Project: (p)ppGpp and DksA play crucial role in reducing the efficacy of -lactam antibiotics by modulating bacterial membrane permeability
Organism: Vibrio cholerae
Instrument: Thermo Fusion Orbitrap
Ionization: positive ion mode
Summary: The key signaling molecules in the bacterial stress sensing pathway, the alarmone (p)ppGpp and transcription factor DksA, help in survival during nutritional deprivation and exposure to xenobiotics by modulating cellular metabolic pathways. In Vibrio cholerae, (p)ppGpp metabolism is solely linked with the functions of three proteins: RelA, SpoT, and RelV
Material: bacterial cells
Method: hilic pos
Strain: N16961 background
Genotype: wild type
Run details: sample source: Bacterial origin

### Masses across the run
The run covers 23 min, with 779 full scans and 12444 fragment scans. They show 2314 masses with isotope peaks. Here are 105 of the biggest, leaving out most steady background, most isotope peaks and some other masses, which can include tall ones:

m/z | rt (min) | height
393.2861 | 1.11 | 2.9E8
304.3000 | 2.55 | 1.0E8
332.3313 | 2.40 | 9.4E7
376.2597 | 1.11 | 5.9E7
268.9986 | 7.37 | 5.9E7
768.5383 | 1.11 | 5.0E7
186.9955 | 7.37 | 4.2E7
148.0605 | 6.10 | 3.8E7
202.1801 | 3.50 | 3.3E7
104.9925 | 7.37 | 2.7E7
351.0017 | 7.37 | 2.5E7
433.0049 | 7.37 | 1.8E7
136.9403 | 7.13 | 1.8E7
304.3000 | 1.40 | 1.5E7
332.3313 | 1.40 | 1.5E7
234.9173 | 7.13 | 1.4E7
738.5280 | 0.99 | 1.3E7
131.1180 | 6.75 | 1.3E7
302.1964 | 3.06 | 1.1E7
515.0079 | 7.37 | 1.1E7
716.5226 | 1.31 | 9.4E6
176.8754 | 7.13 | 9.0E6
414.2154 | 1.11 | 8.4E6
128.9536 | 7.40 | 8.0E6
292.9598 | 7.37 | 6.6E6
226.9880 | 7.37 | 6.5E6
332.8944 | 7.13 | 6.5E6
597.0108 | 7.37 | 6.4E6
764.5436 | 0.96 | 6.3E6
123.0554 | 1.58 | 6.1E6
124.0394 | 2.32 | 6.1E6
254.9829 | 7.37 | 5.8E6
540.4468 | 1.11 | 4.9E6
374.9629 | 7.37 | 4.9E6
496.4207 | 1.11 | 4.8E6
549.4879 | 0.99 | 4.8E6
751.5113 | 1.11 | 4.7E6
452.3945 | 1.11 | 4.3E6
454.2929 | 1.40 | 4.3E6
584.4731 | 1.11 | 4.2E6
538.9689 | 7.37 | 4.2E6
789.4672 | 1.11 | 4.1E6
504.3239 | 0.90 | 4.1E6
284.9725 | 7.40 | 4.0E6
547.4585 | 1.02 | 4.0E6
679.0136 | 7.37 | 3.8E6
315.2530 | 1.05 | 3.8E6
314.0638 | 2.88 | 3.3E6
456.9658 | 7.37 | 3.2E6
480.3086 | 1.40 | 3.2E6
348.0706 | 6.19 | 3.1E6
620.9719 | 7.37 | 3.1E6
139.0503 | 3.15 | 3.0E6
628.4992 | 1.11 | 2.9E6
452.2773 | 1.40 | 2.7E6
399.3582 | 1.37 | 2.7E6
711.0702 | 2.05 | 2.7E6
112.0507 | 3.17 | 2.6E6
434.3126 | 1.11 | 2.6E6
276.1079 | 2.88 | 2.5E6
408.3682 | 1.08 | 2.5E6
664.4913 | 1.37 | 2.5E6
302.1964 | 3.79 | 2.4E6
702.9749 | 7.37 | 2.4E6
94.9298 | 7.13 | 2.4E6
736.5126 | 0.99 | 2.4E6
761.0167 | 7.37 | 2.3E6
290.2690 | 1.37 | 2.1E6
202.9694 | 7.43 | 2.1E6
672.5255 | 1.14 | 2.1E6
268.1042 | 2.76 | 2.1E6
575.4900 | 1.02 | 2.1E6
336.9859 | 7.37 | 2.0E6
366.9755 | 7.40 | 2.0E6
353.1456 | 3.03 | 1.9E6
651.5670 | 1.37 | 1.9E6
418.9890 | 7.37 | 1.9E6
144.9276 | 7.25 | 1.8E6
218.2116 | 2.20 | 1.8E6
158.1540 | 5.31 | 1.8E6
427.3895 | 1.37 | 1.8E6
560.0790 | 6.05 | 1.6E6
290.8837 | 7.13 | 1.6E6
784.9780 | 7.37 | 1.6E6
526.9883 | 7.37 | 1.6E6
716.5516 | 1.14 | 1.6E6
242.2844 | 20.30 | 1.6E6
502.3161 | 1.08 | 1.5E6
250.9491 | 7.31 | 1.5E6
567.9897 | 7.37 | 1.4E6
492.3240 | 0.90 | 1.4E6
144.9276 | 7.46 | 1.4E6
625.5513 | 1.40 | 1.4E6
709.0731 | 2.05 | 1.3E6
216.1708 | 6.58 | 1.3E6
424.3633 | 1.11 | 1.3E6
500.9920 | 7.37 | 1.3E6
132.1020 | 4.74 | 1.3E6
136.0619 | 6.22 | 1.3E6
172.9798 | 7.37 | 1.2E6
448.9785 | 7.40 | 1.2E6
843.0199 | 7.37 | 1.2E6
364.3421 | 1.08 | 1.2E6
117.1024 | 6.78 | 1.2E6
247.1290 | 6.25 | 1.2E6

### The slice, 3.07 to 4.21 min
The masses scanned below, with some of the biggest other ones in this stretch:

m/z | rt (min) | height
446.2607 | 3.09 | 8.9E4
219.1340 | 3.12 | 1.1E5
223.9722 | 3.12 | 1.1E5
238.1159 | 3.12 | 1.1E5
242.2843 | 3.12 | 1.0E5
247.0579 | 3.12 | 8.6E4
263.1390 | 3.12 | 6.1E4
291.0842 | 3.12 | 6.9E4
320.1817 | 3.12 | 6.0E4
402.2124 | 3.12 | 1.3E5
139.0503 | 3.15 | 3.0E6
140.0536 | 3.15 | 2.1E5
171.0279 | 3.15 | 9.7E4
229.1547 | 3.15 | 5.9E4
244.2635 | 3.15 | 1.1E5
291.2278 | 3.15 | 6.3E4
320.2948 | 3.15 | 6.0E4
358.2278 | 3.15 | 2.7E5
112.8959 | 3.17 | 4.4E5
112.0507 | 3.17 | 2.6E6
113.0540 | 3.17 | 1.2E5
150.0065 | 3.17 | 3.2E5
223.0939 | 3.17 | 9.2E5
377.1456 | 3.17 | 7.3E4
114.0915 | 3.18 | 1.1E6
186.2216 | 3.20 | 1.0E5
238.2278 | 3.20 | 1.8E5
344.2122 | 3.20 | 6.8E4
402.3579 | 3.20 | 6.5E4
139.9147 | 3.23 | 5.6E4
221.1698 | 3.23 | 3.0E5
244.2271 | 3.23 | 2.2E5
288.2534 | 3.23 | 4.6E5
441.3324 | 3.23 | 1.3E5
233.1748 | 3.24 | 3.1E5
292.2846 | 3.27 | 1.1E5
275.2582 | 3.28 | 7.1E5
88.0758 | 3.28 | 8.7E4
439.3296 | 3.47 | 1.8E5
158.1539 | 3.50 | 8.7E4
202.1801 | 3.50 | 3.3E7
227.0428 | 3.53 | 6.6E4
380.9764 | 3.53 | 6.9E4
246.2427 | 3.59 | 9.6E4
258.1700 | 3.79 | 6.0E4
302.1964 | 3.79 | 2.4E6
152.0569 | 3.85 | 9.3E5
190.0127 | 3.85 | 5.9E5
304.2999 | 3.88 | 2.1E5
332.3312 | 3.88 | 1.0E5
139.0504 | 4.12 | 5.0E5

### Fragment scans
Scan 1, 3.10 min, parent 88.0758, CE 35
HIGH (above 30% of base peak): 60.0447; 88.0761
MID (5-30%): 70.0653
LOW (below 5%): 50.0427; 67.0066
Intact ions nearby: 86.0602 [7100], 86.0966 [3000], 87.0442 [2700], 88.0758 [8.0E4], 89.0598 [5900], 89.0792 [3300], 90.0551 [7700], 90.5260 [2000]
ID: C4H10NO+; most likely C4H9NO as [M+H]+. No structure assigned.
Peaks: 60.0447: C2H6NO+ (C2H4 lost); 70.0653: C4H8N+ (H2O lost); 88.0761: C4H10NO+ (precursor)

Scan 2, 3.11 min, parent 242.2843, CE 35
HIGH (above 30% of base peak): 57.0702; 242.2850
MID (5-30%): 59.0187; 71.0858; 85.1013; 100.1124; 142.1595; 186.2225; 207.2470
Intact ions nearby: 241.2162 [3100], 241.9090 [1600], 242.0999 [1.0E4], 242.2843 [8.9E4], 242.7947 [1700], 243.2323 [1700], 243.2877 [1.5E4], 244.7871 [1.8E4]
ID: Tentatively Tetrabutylammonium, CCCC[N+](CCCC)(CCCC)CCCC (C16H36N, [M]+). Class: Organonitrogen compounds. A better scan would help confirm this.
Peaks: 57.0702: C4H9+; 71.0858: C5H11+; 85.1013: C6H13+; 100.1124: C6H14N+; 142.1595: C9H20N+; 186.2225: C12H28N+ (C4H8 lost); 242.2850: C16H36N+ (precursor)
Candidates, with the chance of each: Tetrabutylammonium, CCCC[N+](CCCC)(CCCC)CCCC as [M]+: 56%; dipentyl(dipropyl)azanium, CCCCC[N+](CCC)(CCC)CCCCC as [M]+: 6%; heptyl(tripropyl)azanium, CCCCCCC[N+](CCC)(CCC)CCC as [M]+: 6%; Hexadecylamine, CCCCCCCCCCCCCCCCN as [M+H]+: 4%; none of these: 28%

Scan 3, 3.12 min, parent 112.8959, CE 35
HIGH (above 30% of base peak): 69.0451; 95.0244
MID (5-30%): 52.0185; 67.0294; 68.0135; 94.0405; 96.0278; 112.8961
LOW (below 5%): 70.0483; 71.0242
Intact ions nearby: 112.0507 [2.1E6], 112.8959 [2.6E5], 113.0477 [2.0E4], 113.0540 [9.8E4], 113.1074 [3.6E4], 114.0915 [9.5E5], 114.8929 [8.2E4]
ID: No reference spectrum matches. Formula: undetermined.

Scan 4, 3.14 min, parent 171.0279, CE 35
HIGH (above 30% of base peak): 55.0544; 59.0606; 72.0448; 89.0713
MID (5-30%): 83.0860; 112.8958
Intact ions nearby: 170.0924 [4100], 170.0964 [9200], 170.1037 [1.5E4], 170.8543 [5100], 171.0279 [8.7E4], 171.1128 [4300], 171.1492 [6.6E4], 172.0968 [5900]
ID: C3H8KN4O2+; most likely C3H8N4O2 as [M+K]+. No structure assigned. Another ion of the same compound would help confirm this.
Peaks: 59.0606: C2H7N2+

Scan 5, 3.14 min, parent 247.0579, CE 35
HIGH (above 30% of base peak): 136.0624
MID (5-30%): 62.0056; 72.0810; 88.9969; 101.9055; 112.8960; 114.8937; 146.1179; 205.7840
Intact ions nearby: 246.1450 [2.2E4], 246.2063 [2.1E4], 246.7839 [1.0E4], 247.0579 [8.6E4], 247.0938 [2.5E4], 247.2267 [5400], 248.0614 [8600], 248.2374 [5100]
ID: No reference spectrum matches. Formula candidates: C9H7N6O3+ 0.09. Low-mass fragments fit 136.0624 C5H6N5+, 72.0810 C4H10N+.

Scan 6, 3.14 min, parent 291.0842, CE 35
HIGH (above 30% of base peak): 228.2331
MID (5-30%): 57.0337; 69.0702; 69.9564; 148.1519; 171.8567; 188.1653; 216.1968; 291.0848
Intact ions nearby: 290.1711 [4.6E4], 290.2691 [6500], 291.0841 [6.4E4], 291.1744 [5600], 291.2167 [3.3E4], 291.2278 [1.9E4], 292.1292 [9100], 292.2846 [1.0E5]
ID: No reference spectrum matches. Formula: undetermined. Low-mass fragments fit 69.0702 C5H9+, 57.0337 C3H5O+.

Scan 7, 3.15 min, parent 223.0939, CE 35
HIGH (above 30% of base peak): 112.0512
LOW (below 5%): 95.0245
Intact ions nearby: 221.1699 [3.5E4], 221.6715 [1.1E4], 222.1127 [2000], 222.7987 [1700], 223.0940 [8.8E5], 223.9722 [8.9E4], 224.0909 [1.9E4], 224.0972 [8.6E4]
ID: Ion formula C8H11N6O2+; adduct and structure open. Class: Diazines.
Peaks: 112.0512: C4H6N3O+

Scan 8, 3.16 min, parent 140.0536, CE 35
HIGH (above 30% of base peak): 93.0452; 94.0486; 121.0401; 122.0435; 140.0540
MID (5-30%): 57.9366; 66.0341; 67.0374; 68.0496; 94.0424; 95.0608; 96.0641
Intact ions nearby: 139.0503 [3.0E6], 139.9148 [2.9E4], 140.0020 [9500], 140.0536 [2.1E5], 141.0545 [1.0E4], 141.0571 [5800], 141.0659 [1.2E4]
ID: Ion formula C6H7N2O2+; adduct and structure open. What was isolated is the M+1 isotope of that ion.

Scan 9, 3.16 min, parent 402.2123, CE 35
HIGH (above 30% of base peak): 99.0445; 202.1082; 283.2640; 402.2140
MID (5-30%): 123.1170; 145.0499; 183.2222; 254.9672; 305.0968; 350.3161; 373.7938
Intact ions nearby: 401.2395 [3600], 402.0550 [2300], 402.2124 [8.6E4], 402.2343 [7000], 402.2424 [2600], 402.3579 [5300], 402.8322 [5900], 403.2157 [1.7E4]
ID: C19H32NO8+; most likely C19H31NO8 as [M+H]+. No structure assigned. Class: Carboxylic acids and derivatives. A better scan would help confirm this.
Peaks: 99.0445: C5H7O2+; 123.1170: C9H15+; 145.0499: C6H9O4+; 202.1082: C9H16NO4+; 402.2140: C19H32NO8+ (precursor)
Candidates for C19H31NO8 [M+H]+, with the chance of each: CC1(C)CC(OC(=O)CCC(=O)O)CC(C)(C)N1CCOC(=O)CCC(=O)O (in silico): 20%; none of these: 80%

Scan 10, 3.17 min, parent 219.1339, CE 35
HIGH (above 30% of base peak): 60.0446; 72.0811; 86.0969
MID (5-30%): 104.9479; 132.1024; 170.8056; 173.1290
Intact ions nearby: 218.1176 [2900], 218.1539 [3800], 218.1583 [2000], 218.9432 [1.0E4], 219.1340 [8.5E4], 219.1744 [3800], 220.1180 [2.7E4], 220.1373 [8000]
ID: C9H19N2O4+; most likely C9H18N2O4 as [M+H]+. No structure assigned. Class: Carboxylic acids and derivatives.
Peaks: 60.0446: C2H6NO+; 72.0811: C4H10N+; 86.0969: C5H12N+; 132.1024: C6H14NO2+ (C3H5NO2 lost); 173.1290: C8H17N2O2+ (CH2O2 lost)

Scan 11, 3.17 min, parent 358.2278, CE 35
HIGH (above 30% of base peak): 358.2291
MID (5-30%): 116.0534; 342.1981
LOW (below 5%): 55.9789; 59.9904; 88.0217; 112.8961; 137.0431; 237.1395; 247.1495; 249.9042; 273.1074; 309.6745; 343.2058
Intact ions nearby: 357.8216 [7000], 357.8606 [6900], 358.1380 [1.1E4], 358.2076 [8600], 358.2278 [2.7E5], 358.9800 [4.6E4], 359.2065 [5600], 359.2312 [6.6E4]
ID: C24H28N3+; most likely C24H28N3 as [M]+. No structure assigned.

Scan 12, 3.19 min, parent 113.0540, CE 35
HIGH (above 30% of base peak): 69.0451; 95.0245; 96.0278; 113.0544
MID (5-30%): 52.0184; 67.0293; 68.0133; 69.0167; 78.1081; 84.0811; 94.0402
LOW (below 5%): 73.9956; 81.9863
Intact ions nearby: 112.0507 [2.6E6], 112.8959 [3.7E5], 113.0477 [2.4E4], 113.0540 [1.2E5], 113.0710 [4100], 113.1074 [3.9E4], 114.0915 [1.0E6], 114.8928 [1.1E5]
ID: Likely Cytosine, N=c1ccnc(O)[nH]1 (C4H5N3O, [M+H]+). Class: Diazines. What was isolated is the M+1 isotope of that ion. The spectrum may be mixed.

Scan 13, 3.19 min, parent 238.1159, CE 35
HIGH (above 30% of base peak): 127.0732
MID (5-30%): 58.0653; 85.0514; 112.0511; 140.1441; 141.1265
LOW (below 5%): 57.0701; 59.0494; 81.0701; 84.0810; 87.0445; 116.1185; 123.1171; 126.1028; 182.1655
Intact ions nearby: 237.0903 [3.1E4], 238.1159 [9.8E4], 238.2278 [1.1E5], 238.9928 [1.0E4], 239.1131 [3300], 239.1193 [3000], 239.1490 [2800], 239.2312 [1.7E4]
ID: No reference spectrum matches. Formula: undetermined. Low-mass fragments fit 112.0511 C4H6N3O+, 58.0653 C3H8N+. The spectrum may be mixed.

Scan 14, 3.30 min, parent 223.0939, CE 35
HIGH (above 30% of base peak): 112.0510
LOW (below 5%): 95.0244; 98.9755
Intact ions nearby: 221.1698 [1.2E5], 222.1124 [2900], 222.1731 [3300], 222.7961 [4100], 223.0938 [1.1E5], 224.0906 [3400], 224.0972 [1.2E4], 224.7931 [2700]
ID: Ion formula C8H11N6O2+; adduct and structure open. Class: Diazines.
Peaks: 112.0510: C4H6N3O+

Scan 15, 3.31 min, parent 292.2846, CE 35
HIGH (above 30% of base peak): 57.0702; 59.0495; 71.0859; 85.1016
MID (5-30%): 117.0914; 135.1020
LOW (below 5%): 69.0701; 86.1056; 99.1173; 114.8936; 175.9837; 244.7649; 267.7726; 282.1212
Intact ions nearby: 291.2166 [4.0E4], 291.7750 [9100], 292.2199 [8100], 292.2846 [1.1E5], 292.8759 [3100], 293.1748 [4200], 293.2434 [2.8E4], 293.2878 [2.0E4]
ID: C16H38NO3+; most likely C16H34O3 as [M+NH4]+. No structure assigned.
Peaks: 57.0702: C4H9+; 59.0495: C3H7O+; 71.0859: C5H11+; 85.1016: C6H13+; 117.0914: C6H13O2+; 135.1020: C6H15O3+

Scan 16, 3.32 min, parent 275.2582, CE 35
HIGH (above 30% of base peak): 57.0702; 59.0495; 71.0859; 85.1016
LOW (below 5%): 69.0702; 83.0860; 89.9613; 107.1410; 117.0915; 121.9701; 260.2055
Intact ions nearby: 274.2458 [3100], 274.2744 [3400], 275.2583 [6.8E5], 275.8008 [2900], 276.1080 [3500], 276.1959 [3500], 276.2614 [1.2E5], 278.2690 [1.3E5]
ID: C16H35O3+; most likely C16H34O3 as [M+H]+. No structure assigned.
Peaks: 57.0702: C4H9+; 59.0495: C3H7O+; 69.0702: C5H9+; 71.0859: C5H11+; 83.0860: C6H11+; 85.1016: C6H13+
Candidates for C16H34O3 [M+H]+, with the chance of each: 1-(1-decoxypropan-2-yloxy)propan-2-ol, CCCCCCCCCCOCC(C)OCC(C)O: 11%; CC(C)CCCC(C)CCOCC(C)OCC(C)O (in silico): 8%; none of these: 81%

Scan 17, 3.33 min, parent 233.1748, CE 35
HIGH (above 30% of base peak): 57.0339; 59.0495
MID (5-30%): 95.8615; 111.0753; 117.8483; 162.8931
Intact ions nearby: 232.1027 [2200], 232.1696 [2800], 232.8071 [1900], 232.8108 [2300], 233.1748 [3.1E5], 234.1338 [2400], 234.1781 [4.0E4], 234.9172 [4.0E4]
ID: Ion formula C12H25O4+; adduct and structure open.
Peaks: 57.0339: C3H5O+; 59.0495: C3H7O+
Candidates, with the chance of each: Tetrapropylene glycol, CC(O)COC(C)COC(C)COC(C)CO as [M+H-H2O]+: 6%; 3-[3-(3-prop-2-enoxypropoxy)propoxy]propan-1-ol, C=CCOCCCOCCCOCCCO as [M+H]+: 6%; CC=COC(C)COCC(C)OCC(C)O as [M+H]+ (in silico): 3%; none of these: 85%

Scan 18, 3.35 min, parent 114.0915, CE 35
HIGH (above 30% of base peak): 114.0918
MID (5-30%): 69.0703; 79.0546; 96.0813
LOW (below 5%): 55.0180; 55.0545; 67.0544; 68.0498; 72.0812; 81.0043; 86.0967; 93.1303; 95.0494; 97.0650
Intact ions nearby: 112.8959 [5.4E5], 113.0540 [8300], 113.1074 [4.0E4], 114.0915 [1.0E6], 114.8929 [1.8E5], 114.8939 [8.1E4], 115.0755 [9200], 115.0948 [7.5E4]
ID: Ion formula C6H12NO+; adduct and structure open.
Peaks: 55.0180: C3H3O+ (C3H9N lost); 55.0545: C4H7+ (C2H5NO lost); 67.0544: C5H7+ (CH5NO lost); 68.0498: C4H6N+ (C2H6O lost); 69.0703: C5H9+ (CH3NO lost); 72.0812: C4H10N+ (C2H2O lost); 79.0546: C6H7+ (H2O + NH3 lost); 86.0967: C5H12N+ (CO lost); 96.0813: C6H10N+ (H2O lost); 97.0650: C6H9O+ (NH3 lost); 114.0918: C6H12NO+ (precursor)

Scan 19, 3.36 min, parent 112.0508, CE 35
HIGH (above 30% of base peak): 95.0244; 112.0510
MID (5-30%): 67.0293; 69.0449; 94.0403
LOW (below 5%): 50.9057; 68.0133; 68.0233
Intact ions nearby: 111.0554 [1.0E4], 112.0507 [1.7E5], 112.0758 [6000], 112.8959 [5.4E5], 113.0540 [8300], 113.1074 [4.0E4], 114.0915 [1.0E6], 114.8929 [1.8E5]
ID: Putatively Cytosine (C4H5N3O, [M+H]+): N=c1ccnc(O)[nH]1. Class: Diazines.
Peaks: 67.0293: C3H3N2+ (CH3NO lost); 68.0133: C3H2NO+ (CH4N2 lost); 69.0449: C3H5N2+ (HNCO lost); 94.0403: C4H4N3+ (H2O lost); 95.0244: C4H3N2O+ (NH3 lost); 112.0510: C4H6N3O+ (precursor)

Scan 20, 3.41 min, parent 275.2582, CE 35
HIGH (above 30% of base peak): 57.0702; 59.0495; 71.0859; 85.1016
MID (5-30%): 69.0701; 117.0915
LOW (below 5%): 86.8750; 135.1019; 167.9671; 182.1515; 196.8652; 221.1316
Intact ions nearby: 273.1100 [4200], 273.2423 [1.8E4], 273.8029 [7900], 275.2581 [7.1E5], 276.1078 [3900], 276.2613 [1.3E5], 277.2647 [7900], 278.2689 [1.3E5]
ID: C16H35O3+; most likely C16H34O3 as [M+H]+. No structure assigned.
Peaks: 57.0702: C4H9+; 59.0495: C3H7O+; 69.0701: C5H9+; 71.0859: C5H11+; 85.1016: C6H13+; 117.0915: C6H13O2+
Candidates for C16H34O3 [M+H]+, with the chance of each: 1-(1-decoxypropan-2-yloxy)propan-2-ol, CCCCCCCCCCOCC(C)OCC(C)O: 11%; CC(C)CCCC(C)CCOCC(C)OCC(C)O (in silico): 8%; none of these: 81%

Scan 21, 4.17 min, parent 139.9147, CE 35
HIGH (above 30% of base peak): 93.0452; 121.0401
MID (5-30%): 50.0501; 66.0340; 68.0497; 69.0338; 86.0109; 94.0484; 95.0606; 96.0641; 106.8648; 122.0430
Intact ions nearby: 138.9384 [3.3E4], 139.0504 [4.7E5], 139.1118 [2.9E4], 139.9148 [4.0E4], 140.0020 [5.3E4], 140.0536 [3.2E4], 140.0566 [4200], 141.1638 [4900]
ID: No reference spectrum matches. Formula: undetermined. The spectrum may be mixed.

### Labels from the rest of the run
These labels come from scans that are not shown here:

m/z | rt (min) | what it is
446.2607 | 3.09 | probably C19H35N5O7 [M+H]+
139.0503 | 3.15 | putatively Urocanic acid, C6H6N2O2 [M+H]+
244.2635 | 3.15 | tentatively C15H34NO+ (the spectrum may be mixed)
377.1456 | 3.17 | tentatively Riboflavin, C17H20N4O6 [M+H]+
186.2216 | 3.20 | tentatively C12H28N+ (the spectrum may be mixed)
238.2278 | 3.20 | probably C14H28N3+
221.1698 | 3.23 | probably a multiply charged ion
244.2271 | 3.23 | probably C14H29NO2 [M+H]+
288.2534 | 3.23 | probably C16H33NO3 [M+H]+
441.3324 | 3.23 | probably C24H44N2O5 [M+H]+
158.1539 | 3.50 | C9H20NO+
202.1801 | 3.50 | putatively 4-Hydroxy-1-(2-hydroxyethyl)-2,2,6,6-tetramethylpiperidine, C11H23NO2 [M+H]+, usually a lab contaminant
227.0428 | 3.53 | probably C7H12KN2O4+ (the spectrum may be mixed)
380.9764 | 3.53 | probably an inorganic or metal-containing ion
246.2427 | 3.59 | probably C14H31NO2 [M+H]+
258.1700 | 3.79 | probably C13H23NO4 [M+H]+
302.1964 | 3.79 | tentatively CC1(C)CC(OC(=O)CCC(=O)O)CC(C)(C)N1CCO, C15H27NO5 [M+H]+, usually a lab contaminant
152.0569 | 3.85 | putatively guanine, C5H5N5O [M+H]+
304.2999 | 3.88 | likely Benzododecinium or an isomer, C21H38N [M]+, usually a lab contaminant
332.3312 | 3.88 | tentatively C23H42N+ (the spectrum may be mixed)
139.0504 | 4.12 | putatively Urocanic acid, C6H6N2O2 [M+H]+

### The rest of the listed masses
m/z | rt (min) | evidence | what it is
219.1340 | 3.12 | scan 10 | probably C9H18N2O4 [M+H]+
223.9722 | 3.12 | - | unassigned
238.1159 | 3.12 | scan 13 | unassigned
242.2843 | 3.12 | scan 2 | tentatively Tetrabutylammonium, C16H36N [M]+, usually a lab contaminant
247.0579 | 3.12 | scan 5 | unassigned
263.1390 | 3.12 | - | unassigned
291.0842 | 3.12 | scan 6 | unassigned
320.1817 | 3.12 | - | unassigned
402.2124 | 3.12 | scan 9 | probably C19H31NO8 [M+H]+
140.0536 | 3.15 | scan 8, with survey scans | probably an isotope peak of 139.0503
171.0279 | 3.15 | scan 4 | probably C3H8N4O2 [M+K]+
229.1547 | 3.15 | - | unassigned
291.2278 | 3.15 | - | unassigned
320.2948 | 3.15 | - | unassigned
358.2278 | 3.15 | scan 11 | probably C24H28N3 [M]+
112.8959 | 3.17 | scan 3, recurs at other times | unassigned (perhaps background, or a peak's tail)
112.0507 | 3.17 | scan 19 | putatively Cytosine, C4H5N3O [M+H]+
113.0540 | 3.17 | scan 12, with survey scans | probably an isotope peak of 112.0507
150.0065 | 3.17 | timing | probably [M+K]+ of the molecule that gives 112.0507 (putatively Cytosine)
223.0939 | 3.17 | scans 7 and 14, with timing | probably [2M+H]+ of the molecule that gives 112.0507 (putatively Cytosine)
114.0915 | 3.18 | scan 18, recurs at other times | C6H12NO+ (perhaps background, or a peak's tail)
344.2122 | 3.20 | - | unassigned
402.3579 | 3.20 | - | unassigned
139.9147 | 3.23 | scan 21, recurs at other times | unassigned (perhaps background, or a peak's tail)
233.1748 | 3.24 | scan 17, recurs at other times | C12H25O4+ (perhaps background, or a peak's tail)
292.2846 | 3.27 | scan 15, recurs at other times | probably C16H34O3 [M+NH4]+ (perhaps background, or a peak's tail)
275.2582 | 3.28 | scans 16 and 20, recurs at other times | probably C16H34O3 [M+H]+ (perhaps background, or a peak's tail)
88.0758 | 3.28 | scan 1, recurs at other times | probably C4H9NO [M+H]+ (perhaps background, or a peak's tail)
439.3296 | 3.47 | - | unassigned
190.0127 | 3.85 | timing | probably [M+K]+ of the molecule that gives 152.0569 (putatively guanine)

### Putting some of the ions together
- At 3.17 min, 3 masses probably come from one molecule, putatively Cytosine (C4H5N3O): 112.0507 [M+H]+, 150.0065 [M+K]+ and 223.0939 [2M+H]+.
- At 3.85 min, 2 masses probably come from one molecule, putatively guanine (C5H5N5O): 152.0569 [M+H]+ and 190.0127 [M+K]+.